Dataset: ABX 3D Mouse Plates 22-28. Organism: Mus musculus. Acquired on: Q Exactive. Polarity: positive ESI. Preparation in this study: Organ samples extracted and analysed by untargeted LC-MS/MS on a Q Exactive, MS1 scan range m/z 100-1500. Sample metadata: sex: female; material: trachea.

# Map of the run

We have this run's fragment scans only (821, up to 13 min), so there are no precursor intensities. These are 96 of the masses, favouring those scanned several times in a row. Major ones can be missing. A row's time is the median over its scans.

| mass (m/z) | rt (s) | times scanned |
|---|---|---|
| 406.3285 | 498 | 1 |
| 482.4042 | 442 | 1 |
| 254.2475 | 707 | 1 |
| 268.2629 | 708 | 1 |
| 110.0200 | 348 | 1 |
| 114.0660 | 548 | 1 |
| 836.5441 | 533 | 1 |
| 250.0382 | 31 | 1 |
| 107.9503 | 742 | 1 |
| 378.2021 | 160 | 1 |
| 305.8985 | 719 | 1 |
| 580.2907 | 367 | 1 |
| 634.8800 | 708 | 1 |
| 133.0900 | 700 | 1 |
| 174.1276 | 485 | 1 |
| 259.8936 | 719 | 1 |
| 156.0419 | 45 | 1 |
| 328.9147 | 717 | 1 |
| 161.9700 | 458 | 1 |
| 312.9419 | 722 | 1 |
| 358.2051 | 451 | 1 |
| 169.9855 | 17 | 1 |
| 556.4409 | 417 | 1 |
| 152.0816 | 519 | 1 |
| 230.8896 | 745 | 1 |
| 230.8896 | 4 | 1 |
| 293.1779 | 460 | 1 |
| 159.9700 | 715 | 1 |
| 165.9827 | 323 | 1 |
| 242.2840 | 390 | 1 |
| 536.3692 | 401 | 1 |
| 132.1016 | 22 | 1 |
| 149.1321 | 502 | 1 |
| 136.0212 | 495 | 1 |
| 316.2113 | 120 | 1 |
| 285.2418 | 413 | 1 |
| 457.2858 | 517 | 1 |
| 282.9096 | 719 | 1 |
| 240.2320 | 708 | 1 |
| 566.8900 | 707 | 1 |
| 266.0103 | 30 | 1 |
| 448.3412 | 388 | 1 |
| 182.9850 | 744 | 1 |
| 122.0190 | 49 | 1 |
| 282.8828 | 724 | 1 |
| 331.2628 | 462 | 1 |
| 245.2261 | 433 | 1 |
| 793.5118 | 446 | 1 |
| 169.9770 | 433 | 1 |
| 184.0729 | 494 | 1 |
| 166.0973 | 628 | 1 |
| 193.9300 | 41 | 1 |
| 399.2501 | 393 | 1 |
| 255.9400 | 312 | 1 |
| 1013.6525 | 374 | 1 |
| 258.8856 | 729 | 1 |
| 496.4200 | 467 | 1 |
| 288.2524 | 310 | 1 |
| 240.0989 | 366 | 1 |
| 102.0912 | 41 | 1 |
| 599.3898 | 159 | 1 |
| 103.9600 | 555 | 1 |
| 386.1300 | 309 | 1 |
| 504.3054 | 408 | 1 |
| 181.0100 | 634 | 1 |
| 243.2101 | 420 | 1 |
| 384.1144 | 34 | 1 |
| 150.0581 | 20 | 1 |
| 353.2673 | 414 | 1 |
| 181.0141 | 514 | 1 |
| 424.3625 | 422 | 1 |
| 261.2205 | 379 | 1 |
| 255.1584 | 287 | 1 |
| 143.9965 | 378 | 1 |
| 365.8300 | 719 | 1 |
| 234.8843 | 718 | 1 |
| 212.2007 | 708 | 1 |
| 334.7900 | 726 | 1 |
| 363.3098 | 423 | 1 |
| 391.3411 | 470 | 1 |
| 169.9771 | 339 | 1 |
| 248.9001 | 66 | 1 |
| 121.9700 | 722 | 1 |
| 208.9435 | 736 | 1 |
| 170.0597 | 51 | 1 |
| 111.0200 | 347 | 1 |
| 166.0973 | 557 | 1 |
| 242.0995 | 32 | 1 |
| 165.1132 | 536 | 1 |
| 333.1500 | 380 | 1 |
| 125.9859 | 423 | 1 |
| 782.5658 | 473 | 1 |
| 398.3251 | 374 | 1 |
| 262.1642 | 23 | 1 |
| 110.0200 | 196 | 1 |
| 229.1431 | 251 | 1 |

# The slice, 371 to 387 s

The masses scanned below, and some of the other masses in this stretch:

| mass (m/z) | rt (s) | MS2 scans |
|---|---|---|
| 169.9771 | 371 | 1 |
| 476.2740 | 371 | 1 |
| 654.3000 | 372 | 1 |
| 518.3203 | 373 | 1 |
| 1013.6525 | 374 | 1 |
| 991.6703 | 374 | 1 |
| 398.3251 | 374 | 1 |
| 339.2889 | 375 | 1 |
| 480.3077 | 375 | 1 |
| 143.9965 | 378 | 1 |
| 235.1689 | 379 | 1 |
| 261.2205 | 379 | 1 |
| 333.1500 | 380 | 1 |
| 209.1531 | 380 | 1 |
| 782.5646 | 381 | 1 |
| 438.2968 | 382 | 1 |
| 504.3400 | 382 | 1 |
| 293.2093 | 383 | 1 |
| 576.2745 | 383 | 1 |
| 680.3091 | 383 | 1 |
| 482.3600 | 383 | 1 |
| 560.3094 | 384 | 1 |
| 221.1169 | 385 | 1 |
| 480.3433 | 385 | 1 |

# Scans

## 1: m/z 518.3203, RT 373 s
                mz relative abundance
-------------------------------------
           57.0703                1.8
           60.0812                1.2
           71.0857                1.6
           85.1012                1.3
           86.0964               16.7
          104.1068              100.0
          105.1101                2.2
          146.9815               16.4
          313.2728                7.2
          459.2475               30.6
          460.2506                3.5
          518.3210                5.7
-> Lipid LPC 16:0 (C24H50NO7P, [M+Na]+), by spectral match. Branching and the place of the chain on the backbone are not determined.
Assigned peaks:
m/z 57.0703 C4H9+
m/z 60.0812 C3H10N+
m/z 71.0857 C5H11+
m/z 86.0964 C5H12N+
m/z 104.1068 C5H14NO+
m/z 146.9815 C2H5NaO4P+
m/z 313.2728 C19H37O3+
m/z 459.2475 C21H41NaO7P+ (C3H9N lost)
m/z 518.3210 C24H50NNaO7P+ (precursor)

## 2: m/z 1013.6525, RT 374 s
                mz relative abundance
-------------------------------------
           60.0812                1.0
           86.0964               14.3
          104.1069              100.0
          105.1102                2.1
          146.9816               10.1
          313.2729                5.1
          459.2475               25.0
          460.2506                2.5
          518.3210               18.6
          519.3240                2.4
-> Comes out with scan 1, and the two masses fit one molecule, C24H50NO7P, as [M+Na]+ there and [2M+Na]+ here. The ion is then C48H100N2NaO14P2+.
Assigned peaks:
m/z 86.0964 C5H12N+
m/z 104.1069 C5H14NO+
m/z 146.9816 C2H5NaO4P+
m/z 518.3210 C24H50NNaO7P+

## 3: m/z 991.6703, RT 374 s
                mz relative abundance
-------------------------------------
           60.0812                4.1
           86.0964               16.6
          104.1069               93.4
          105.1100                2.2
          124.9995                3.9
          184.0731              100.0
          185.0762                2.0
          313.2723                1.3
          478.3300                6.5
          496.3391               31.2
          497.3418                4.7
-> Elutes with scan 1, and the two masses fit one molecule, C24H50NO7P, as [M+Na]+ there and [2M+H]+ here. The ion is then C48H101N2O14P2+.
Assigned peaks:
m/z 60.0812 C3H10N+
m/z 86.0964 C5H12N+
m/z 104.1069 C5H14NO+
m/z 184.0731 C5H15NO4P+
m/z 496.3391 C24H51NO7P+

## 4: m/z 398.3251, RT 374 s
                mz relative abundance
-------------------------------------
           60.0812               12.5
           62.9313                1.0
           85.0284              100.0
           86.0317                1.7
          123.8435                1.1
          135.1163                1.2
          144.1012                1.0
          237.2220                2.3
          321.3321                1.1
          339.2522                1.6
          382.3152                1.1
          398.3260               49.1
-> acylcarnitine; CAR 16:1; C23H43NO4; [M+H]+.
Assigned peaks:
m/z 60.0812 C3H10N+
m/z 85.0284 C4H5O2+
m/z 398.3260 C23H44NO4+ (precursor)

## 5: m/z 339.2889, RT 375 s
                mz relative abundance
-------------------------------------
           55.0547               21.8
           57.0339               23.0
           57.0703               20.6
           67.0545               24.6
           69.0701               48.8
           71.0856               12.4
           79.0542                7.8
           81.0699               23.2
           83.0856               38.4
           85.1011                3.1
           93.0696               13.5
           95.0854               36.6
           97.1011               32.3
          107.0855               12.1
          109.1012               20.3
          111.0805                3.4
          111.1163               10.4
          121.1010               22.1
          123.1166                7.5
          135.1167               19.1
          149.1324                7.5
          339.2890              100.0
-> Ion formula C21H39O3+; adduct and structure open. (p = 1.00). Likely class: Glycerolipids.
Assigned peaks:
m/z 55.0547 C4H7+
m/z 57.0339 C3H5O+
m/z 57.0703 C4H9+
m/z 67.0545 C5H7+
m/z 69.0701 C5H9+
m/z 71.0856 C5H11+
m/z 79.0542 C6H7+
m/z 81.0699 C6H9+
m/z 83.0856 C6H11+
m/z 85.1011 C6H13+
m/z 93.0696 C7H9+
m/z 95.0854 C7H11+
m/z 97.1011 C7H13+
m/z 107.0855 C8H11+
m/z 109.1012 C8H13+
m/z 111.0805 C7H11O+
m/z 111.1163 C8H15+
m/z 121.1010 C9H13+
m/z 123.1166 C9H15+
m/z 135.1167 C10H15+
m/z 149.1324 C11H17+
m/z 339.2890 C21H39O3+ (precursor)

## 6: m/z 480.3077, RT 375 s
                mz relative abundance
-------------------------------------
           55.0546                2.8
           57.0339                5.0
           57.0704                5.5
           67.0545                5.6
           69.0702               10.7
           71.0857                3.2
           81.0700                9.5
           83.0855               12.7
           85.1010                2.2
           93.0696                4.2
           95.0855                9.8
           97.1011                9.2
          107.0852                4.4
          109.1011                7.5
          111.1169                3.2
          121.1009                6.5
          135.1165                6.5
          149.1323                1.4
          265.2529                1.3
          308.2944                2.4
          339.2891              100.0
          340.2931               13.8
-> [M+H]+ of LPE 18:1, C23H46NO7P (rule-based lipid annotation). The chain is known only by its carbons and double bonds.
Assigned peaks:
m/z 57.0339 C3H5O+
m/z 57.0704 C4H9+
m/z 67.0545 C5H7+
m/z 69.0702 C5H9+
m/z 81.0700 C6H9+
m/z 83.0855 C6H11+
m/z 93.0696 C7H9+
m/z 95.0855 C7H11+
m/z 97.1011 C7H13+
m/z 107.0852 C8H11+
m/z 109.1011 C8H13+
m/z 121.1009 C9H13+
m/z 135.1165 C10H15+
m/z 339.2891 C21H39O3+

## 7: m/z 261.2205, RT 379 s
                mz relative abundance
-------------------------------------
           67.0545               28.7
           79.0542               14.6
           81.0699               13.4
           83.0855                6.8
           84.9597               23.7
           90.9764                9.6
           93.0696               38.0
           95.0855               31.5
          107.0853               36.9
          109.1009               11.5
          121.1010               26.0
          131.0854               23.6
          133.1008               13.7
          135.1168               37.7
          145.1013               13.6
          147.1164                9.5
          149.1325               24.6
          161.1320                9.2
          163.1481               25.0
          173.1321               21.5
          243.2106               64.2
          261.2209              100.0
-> Ion formula C18H29O+; adduct and structure open. (p = 1.00).
Assigned peaks:
m/z 67.0545 C5H7+
m/z 79.0542 C6H7+
m/z 81.0699 C6H9+
m/z 83.0855 C6H11+
m/z 93.0696 C7H9+
m/z 95.0855 C7H11+
m/z 107.0853 C8H11+
m/z 109.1009 C8H13+
m/z 121.1010 C9H13+
m/z 131.0854 C10H11+
m/z 133.1008 C10H13+
m/z 135.1168 C10H15+
m/z 145.1013 C11H13+
m/z 147.1164 C11H15+
m/z 149.1325 C11H17+
m/z 161.1320 C12H17+
m/z 163.1481 C12H19+ (C6H10O lost)
m/z 173.1321 C13H17+ (C5H12O lost)
m/z 243.2106 C18H27+ (H2O lost)
m/z 261.2209 C18H29O+ (precursor)

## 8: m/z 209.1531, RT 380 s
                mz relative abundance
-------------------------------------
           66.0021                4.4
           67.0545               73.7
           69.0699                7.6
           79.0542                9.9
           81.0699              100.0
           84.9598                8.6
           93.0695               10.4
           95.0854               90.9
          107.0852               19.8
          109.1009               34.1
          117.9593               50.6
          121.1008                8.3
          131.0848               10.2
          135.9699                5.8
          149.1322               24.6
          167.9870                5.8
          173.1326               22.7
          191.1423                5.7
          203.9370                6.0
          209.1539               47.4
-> Ion formula C13H21O2+; adduct and structure open. (p = 1.00).
Assigned peaks:
m/z 67.0545 C5H7+
m/z 69.0699 C5H9+
m/z 79.0542 C6H7+
m/z 81.0699 C6H9+
m/z 93.0695 C7H9+
m/z 95.0854 C7H11+
m/z 107.0852 C8H11+
m/z 109.1009 C8H13+
m/z 121.1008 C9H13+ (C4H8O2 lost)
m/z 131.0848 C10H11+
m/z 149.1322 C11H17+ (C2H4O2 lost)
m/z 173.1326 C13H17+ (2 H2O lost)
m/z 191.1423 C13H19O+ (H2O lost)
m/z 209.1539 C13H21O2+ (precursor)

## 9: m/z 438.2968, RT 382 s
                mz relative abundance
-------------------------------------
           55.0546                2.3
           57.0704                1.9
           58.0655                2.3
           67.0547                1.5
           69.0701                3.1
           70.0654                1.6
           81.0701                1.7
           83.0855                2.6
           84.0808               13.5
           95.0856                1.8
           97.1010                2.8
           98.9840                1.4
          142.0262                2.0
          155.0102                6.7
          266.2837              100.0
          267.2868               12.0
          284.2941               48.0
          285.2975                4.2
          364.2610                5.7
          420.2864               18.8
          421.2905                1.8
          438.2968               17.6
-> Lipid LPE O-16:1 (C21H44NO6P, [M+H]+), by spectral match. Double-bond position and branching are not determined.
Assigned peaks:
m/z 81.0701 C6H9+
m/z 83.0855 C6H11+
m/z 84.0808 C5H10N+
m/z 95.0856 C7H11+
m/z 97.1010 C7H13+
m/z 98.9840 H4O4P+
m/z 142.0262 C2H9NO4P+
m/z 155.0102 C3H8O5P+
m/z 266.2837 C18H36N+
m/z 284.2941 C18H38NO+
m/z 364.2610 C18H39NO4P+ (C3H6O2 lost)
m/z 420.2864 C21H43NO5P+ (H2O lost)
m/z 438.2968 C21H45NO6P+ (precursor)

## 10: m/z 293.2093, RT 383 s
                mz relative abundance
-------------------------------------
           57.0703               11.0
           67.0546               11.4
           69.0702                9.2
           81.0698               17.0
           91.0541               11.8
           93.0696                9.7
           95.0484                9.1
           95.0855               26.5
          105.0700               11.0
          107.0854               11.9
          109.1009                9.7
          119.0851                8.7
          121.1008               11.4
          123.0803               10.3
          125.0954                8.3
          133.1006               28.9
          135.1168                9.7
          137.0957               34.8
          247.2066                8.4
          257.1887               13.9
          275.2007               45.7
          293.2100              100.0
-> Level 4: C18H29O3+.
Assigned peaks:
m/z 57.0703 C4H9+
m/z 67.0546 C5H7+
m/z 69.0702 C5H9+
m/z 81.0698 C6H9+
m/z 91.0541 C7H7+
m/z 93.0696 C7H9+
m/z 95.0484 C6H7O+
m/z 95.0855 C7H11+
m/z 105.0700 C8H9+
m/z 107.0854 C8H11+
m/z 109.1009 C8H13+
m/z 119.0851 C9H11+
m/z 121.1008 C9H13+
m/z 123.0803 C8H11O+
m/z 125.0954 C8H13O+
m/z 133.1006 C10H13+
m/z 135.1168 C10H15+
m/z 137.0957 C9H13O+
m/z 257.1887 C18H25O+ (2 H2O lost)
m/z 275.2007 C18H27O2+ (H2O lost)
m/z 293.2100 C18H29O3+ (precursor)

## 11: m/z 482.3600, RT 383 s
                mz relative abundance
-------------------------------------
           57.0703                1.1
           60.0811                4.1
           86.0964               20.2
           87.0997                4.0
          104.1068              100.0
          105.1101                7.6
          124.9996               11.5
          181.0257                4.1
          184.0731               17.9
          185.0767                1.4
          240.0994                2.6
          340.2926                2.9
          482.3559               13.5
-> [M+H]+ of LPC O-16:0, C24H52NO6P; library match, given at the level the spectrum supports. Branching and the place of the chain on the backbone are not determined.
Assigned peaks:
m/z 57.0703 C4H9+
m/z 60.0811 C3H10N+
m/z 86.0964 C5H12N+
m/z 104.1068 C5H14NO+
m/z 124.9996 C2H6O4P+
m/z 184.0731 C5H15NO4P+
m/z 482.3559 C24H53NO6P+ (precursor)

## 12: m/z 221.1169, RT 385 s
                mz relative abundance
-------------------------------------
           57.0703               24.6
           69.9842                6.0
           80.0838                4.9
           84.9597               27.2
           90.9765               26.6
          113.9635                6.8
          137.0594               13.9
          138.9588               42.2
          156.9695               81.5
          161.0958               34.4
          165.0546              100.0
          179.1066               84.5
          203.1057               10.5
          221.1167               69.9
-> Ion formula C13H17O3+; adduct and structure open. (p = 0.99).
Assigned peaks:
m/z 57.0703 C4H9+
m/z 137.0594 C8H9O2+ (C5H8O lost)
m/z 161.0958 C11H13O+ (C2H4O2 lost)
m/z 165.0546 C9H9O3+ (C4H8 lost)
m/z 179.1066 C11H15O2+ (C2H2O lost)
m/z 203.1057 C13H15O2+ (H2O lost)
m/z 221.1167 C13H17O3+ (precursor)
Ranked candidates for C13H16O3 [M+H]+:
1-(5-Acetyl-2-hydroxyphenyl)-3-methylbutan-1-one, CC(=O)c1ccc(O)c(C(=O)CC(C)C)c1 0.12
other 0.88

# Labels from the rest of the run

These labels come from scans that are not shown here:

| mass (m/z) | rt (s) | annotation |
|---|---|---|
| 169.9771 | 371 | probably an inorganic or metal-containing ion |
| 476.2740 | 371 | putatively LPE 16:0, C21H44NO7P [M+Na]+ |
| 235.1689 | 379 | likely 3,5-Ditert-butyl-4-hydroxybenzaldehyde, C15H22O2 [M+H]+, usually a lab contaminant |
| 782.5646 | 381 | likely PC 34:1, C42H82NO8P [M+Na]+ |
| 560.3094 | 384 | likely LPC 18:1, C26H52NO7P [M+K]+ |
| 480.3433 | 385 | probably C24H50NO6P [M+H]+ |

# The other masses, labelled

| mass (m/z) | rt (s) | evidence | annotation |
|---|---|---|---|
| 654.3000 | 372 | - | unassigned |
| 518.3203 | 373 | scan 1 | putatively LPC 16:0, C24H50NO7P [M+Na]+ |
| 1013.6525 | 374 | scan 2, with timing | probably [2M+Na]+ of the molecule that gives 518.3203 (putatively LPC 16:0) |
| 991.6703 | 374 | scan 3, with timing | probably [2M+H]+ of the molecule that gives 518.3203 (putatively LPC 16:0) |
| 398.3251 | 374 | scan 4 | CAR 16:1, C23H43NO4 [M+H]+ |
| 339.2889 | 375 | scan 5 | C21H39O3+ |
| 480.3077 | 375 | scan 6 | LPE 18:1, C23H46NO7P [M+H]+ |
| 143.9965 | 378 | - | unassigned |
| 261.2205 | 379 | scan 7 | C18H29O+ |
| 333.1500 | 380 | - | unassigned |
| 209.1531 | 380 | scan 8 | C13H21O2+ |
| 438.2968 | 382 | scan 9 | putatively LPE O-16:1, C21H44NO6P [M+H]+ |
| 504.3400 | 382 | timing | probably [M+Na]+ of the molecule that gives 482.3600 (putatively LPC O-16:0) |
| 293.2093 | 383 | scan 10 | C18H29O3+ |
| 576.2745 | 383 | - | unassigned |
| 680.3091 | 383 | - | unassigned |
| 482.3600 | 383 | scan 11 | putatively LPC O-16:0, C24H52NO6P [M+H]+ |
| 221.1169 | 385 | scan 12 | C13H17O3+ |

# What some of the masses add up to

- At 373 s, 3 masses probably come from one molecule, putatively LPC 16:0 (C24H50NO7P): 518.3203 [M+Na]+, 991.6703 [2M+H]+ and 1013.6525 [2M+Na]+.
- At 383 s, 2 masses probably come from one molecule, putatively LPC O-16:0 (C24H52NO6P): 482.3600 [M+H]+ and 504.3400 [M+Na]+.